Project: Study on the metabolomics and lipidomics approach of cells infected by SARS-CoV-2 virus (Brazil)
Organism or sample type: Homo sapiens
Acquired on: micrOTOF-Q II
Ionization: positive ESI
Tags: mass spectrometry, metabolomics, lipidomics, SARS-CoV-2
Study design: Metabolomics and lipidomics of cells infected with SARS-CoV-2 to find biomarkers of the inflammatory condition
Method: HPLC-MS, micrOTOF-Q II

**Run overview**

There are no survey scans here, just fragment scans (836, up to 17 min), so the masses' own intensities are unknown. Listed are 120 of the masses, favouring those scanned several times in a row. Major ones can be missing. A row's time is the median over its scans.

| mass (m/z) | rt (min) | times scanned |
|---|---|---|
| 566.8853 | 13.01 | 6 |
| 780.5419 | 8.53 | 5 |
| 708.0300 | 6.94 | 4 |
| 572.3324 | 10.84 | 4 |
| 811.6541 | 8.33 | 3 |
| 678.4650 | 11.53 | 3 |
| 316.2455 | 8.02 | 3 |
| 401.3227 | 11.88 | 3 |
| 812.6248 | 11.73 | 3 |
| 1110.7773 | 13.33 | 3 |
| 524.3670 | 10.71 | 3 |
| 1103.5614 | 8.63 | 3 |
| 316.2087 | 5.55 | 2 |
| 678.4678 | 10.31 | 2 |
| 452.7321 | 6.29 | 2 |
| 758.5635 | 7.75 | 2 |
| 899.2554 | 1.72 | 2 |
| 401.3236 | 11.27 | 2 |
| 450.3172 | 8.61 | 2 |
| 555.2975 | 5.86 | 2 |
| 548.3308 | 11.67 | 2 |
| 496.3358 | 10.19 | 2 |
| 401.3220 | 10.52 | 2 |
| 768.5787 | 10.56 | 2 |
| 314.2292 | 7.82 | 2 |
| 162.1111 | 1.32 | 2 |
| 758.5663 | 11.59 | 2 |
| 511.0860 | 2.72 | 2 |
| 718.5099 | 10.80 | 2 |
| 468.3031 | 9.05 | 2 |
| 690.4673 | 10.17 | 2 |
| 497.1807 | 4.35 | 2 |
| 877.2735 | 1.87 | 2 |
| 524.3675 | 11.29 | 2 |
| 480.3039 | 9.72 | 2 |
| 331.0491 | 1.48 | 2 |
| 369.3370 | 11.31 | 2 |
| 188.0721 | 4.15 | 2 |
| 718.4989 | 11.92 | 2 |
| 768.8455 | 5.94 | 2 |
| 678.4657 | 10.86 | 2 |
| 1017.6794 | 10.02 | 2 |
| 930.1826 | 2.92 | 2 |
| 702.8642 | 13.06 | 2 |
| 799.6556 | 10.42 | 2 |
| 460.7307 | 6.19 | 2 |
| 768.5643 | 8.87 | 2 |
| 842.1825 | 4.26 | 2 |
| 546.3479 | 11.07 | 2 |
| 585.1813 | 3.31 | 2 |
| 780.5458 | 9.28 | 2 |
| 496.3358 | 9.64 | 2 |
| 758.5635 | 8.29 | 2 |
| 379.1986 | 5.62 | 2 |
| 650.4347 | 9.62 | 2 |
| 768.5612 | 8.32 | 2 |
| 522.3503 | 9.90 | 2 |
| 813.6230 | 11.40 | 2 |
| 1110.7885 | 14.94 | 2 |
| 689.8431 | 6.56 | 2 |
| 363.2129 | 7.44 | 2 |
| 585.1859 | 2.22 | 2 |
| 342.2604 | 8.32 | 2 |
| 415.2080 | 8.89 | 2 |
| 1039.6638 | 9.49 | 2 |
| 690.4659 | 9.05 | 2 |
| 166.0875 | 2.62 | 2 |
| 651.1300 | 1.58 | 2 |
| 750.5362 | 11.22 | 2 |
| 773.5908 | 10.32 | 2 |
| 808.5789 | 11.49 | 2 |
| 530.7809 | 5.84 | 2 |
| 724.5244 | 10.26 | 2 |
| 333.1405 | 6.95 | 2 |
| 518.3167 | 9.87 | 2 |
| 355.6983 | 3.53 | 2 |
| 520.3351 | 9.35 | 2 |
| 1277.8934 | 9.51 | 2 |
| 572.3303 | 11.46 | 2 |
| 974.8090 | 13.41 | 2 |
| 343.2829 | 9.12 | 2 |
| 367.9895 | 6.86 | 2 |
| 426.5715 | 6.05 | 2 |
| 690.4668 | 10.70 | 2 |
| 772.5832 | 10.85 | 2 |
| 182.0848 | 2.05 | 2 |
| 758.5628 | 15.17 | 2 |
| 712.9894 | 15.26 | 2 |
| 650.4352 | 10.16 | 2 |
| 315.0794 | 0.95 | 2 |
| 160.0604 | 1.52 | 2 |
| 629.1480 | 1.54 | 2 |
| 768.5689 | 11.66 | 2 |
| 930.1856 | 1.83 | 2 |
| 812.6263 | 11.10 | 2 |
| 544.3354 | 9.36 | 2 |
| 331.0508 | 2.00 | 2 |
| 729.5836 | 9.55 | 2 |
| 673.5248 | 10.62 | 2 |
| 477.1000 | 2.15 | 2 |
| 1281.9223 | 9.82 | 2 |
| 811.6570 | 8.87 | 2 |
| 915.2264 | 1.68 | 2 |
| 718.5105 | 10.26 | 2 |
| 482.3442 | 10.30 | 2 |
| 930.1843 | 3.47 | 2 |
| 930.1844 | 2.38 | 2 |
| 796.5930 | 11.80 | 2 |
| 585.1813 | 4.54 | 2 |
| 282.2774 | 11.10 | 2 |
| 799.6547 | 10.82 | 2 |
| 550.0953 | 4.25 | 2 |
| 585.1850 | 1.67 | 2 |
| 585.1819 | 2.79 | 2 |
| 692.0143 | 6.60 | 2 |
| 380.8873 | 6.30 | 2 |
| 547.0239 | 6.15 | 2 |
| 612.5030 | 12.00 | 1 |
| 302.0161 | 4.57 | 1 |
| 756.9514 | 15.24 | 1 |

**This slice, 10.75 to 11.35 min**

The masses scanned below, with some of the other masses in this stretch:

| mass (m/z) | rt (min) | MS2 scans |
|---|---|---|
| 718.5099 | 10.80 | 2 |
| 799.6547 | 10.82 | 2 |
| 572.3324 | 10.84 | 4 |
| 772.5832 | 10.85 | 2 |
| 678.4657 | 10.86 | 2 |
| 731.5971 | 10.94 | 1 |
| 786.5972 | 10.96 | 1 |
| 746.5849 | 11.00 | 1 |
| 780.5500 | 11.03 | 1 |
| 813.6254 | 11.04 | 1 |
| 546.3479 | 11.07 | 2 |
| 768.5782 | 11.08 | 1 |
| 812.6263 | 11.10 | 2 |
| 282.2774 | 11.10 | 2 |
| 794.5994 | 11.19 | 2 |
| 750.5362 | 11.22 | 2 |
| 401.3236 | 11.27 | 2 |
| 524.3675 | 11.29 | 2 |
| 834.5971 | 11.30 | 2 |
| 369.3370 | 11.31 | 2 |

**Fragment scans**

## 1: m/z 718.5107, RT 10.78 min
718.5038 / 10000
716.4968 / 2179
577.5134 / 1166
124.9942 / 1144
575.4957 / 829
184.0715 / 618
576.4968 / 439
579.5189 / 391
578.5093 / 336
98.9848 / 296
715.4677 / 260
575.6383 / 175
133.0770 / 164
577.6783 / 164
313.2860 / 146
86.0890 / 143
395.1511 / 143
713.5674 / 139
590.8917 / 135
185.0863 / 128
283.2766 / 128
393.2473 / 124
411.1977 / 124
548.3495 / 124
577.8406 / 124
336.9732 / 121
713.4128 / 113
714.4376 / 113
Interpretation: Tentative formulas, best first: C42H73NO6P+, score 0.43. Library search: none.

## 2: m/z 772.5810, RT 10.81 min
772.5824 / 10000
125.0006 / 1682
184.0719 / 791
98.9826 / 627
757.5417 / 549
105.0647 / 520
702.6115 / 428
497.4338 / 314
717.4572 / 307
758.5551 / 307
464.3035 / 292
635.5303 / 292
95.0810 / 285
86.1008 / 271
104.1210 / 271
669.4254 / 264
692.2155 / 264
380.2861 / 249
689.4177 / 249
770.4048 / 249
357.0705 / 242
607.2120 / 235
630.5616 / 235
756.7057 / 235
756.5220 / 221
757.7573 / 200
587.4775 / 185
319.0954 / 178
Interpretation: Best ion formula, uncertain: C43H83NO8P+.

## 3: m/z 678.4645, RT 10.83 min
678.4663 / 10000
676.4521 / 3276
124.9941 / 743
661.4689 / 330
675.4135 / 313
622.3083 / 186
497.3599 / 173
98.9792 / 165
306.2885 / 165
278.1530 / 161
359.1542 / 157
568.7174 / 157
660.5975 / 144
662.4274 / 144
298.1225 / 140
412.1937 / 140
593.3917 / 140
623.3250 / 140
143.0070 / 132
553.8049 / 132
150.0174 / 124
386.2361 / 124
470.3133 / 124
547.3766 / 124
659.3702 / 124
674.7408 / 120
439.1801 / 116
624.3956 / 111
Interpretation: Best ion formula, uncertain: C35H69NO9P+. A better scan would help confirm this.

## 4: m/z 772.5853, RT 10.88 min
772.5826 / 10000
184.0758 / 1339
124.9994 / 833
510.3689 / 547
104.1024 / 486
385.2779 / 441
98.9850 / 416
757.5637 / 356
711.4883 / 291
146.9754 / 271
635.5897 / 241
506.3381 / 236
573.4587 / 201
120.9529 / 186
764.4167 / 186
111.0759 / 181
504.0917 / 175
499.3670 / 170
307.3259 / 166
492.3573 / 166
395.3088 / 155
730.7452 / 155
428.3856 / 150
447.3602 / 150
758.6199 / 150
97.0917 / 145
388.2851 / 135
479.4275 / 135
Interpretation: Best ion formula, uncertain: C43H83NO8P+.
Peak assignments: 124.9994 C2H6O4P+; 184.0758 C12H10NO+; 388.2851 C24H38NO3+; 428.3856 C29H50NO+; 510.3689 C29H53NO4P+; 573.4587 C33H66O5P+ (C10H17NO3 lost); 757.5637 C42H80NO8P+•; 772.5826 C43H83NO8P+ (precursor)

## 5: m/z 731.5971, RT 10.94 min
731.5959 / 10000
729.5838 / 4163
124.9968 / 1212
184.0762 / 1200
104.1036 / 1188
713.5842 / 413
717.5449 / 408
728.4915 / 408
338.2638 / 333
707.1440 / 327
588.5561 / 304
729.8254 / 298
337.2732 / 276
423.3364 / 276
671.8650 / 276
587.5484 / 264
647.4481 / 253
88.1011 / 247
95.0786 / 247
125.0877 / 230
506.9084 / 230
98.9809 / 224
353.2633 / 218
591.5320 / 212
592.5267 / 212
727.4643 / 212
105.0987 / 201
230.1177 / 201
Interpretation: Best ion formula, uncertain: C41H84N2O6P+.

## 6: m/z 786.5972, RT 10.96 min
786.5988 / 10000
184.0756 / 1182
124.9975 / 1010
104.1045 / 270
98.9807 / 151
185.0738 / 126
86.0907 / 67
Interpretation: Composition C44H85NO8P+; not identified further.

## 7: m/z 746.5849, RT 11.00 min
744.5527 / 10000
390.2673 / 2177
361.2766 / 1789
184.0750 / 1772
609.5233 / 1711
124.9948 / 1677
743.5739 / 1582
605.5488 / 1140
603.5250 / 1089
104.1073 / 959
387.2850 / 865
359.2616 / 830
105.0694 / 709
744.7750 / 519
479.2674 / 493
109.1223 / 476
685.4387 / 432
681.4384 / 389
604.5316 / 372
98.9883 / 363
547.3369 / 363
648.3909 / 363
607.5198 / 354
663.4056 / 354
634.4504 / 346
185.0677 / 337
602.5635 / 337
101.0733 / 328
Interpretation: Low-mass fragments fit 105.0694 C8H9+, 104.1073 C5H14NO+. No confident formula. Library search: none.

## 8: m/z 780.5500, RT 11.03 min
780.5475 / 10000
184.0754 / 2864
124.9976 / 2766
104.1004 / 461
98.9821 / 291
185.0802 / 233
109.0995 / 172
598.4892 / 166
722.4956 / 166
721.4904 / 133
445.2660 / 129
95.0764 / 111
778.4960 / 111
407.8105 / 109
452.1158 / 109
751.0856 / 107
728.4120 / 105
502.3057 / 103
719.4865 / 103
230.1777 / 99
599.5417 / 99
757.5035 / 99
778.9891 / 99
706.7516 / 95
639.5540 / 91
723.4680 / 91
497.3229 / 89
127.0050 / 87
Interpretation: Ion C44H79NO8P+, likely [M+H]+ of C44H78NO8P; structure open.

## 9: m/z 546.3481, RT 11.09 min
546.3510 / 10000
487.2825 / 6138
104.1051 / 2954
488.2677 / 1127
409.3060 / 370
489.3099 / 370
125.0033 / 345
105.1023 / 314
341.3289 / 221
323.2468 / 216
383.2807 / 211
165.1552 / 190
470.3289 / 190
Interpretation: Composition C26H54NNaO7P+; not identified further. A better scan would help confirm this.

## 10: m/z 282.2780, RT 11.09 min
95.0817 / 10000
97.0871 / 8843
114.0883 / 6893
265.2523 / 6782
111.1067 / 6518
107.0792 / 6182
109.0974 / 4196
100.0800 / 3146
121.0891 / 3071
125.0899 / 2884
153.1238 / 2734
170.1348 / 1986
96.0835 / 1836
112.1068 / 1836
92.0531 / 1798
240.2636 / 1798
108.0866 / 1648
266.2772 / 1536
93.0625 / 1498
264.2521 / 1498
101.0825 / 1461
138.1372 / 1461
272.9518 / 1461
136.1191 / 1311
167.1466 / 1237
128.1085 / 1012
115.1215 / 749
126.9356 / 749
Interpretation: Precursor loses NH3 to 265.2523. No confident formula. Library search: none.

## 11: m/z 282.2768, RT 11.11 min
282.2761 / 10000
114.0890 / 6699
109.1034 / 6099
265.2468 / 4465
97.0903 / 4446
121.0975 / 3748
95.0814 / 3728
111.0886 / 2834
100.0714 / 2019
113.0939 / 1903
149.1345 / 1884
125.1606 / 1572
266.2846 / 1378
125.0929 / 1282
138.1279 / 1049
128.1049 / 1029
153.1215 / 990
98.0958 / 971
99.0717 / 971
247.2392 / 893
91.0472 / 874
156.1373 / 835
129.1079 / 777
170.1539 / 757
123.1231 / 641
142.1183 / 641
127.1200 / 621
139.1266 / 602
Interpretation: Ion C18H36NO+, likely [M+H]+ of C18H35NO; structure open. Much of the strong signal is not assigned to this ion.

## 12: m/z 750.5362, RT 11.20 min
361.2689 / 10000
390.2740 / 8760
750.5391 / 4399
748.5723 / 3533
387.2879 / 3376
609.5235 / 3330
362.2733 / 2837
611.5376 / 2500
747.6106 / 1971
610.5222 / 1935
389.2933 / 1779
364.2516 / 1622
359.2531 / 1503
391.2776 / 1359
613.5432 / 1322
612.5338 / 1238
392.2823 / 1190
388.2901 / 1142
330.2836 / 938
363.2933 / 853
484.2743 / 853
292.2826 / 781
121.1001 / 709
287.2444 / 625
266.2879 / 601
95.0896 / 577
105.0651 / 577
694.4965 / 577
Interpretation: Composition C43H77NO7P+; not identified further. Class: Glycerophospholipids.
Peak assignments: 121.1001 C9H13+; 387.2879 C25H39O3+; 390.2740 C20H41NO4P+; 609.5235 C41H69O3+ (C2H8NO4P lost); 611.5376 C41H71O3+ (C2H6NO4P lost); 612.5338 C40H70NO3+ (C3H7O4P lost); 750.5391 C43H77NO7P+ (precursor)

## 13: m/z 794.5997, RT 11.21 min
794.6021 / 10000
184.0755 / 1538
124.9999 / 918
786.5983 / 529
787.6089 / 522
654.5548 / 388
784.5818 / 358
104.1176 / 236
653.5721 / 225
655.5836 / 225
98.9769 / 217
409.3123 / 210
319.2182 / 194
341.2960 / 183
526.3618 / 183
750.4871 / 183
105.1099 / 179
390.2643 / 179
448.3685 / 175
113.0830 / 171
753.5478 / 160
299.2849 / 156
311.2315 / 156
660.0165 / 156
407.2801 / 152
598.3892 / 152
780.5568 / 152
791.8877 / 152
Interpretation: Ion C46H85NO7P+, likely [M+H]+ of C46H84NO7P; structure open. Class: Glycerophospholipids.
Peak assignments: 124.9999 C2H6O4P+; 184.0755 C12H10NO+; 311.2315 C15H36O4P+; 390.2643 C23H36NO4+; 526.3618 C29H53NO5P+; 654.5548 C39H77NO4P+ (C7H8O3 lost); 794.6021 C46H85NO7P+ (precursor)

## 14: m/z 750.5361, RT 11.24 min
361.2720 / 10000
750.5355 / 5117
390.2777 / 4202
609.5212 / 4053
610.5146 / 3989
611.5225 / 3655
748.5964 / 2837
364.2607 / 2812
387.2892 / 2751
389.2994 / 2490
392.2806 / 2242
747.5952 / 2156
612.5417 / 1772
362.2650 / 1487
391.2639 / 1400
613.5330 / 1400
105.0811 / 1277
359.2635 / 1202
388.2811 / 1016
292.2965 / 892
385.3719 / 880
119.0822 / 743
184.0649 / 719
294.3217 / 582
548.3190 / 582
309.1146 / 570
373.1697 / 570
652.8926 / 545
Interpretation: Probably PE O-38:6, C43H76NO7P, as [M+H]+.
Peak assignments: 292.2965 C20H38N+; 361.2720 C23H37O3+; 387.2892 C25H39O3+; 388.2811 C24H38NO3+; 391.2639 C27H35O2+; 609.5212 C41H69O3+ (C2H8NO4P lost); 750.5355 C43H77NO7P+ (precursor)

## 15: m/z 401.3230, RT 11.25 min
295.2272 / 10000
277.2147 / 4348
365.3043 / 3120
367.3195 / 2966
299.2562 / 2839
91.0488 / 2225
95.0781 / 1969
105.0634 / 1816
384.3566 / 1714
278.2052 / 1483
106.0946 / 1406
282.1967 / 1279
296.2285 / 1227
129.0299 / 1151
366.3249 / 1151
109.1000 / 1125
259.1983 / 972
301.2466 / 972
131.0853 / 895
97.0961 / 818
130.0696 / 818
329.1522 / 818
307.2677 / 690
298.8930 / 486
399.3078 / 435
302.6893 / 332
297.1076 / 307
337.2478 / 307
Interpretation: Precursor loses 2 H2O to 365.3043. Low-mass fragments fit 131.0853 C10H11+. No confident formula. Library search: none.

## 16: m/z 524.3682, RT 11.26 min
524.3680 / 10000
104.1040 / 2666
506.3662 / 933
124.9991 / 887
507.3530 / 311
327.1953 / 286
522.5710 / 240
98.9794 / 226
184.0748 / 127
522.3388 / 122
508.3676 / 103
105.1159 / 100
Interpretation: Composition C26H55NO7P+; not identified further.

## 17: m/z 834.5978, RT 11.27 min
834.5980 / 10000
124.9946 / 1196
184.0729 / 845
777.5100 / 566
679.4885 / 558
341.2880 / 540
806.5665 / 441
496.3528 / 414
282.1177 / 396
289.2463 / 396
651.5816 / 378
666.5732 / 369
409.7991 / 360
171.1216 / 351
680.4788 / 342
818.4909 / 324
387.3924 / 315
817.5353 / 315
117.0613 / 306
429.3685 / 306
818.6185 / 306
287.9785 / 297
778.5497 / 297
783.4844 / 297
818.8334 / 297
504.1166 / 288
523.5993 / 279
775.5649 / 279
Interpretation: Level 3: PC 40:6 | C48H84NO8P | [M+H]+.
Peak assignments: 184.0729 C5H15NO4P+; 429.3685 C29H49O2+; 496.3528 C28H51NO4P+; 651.5816 C41H80O3P+ (C7H5NO5 lost); 679.4885 C39H70NO6P+•; 680.4788 C39H69O7P+•; 775.5649 C46H80O7P+ (C2H5NO lost); 806.5665 C46H81NO8P+ (C2H4 lost); 834.5980 C48H85NO8P+ (precursor)

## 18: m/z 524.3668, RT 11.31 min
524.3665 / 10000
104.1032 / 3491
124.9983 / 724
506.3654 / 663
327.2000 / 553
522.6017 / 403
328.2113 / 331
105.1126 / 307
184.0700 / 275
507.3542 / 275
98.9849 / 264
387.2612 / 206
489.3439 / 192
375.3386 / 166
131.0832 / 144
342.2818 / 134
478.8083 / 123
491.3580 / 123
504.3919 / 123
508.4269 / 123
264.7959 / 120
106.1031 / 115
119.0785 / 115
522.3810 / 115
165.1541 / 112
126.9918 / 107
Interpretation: Composition C26H55NO7P+; not identified further.

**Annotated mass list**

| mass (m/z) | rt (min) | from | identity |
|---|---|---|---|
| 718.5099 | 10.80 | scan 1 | unknown |
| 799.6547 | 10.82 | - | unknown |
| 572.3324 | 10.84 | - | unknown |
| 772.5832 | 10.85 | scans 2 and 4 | tentatively C43H83NO8P+ |
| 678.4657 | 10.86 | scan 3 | tentatively C35H69NO9P+ |
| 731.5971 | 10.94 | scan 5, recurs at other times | tentatively C41H84N2O6P+ (perhaps background, or a peak's tail) |
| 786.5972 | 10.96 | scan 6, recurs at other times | probably C44H85NO8P+ (perhaps background, or a peak's tail) |
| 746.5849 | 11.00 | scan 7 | unknown |
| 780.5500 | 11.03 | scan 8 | probably C44H78NO8P [M+H]+ |
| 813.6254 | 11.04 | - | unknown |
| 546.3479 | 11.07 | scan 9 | probably C26H54NNaO7P+ |
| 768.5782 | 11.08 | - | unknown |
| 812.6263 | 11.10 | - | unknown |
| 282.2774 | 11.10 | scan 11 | probably C18H35NO [M+H]+ (the spectrum may be mixed) |
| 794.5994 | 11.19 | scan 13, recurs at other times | probably C46H84NO7P [M+H]+ (perhaps background, or a peak's tail) |
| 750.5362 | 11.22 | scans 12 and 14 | likely PE O-38:6, C43H76NO7P [M+H]+ |
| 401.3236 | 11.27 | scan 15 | unknown |
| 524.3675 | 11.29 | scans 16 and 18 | probably C26H55NO7P+ |
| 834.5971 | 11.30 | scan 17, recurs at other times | PC 40:6, C48H84NO8P [M+H]+ (perhaps background, or a peak's tail) |
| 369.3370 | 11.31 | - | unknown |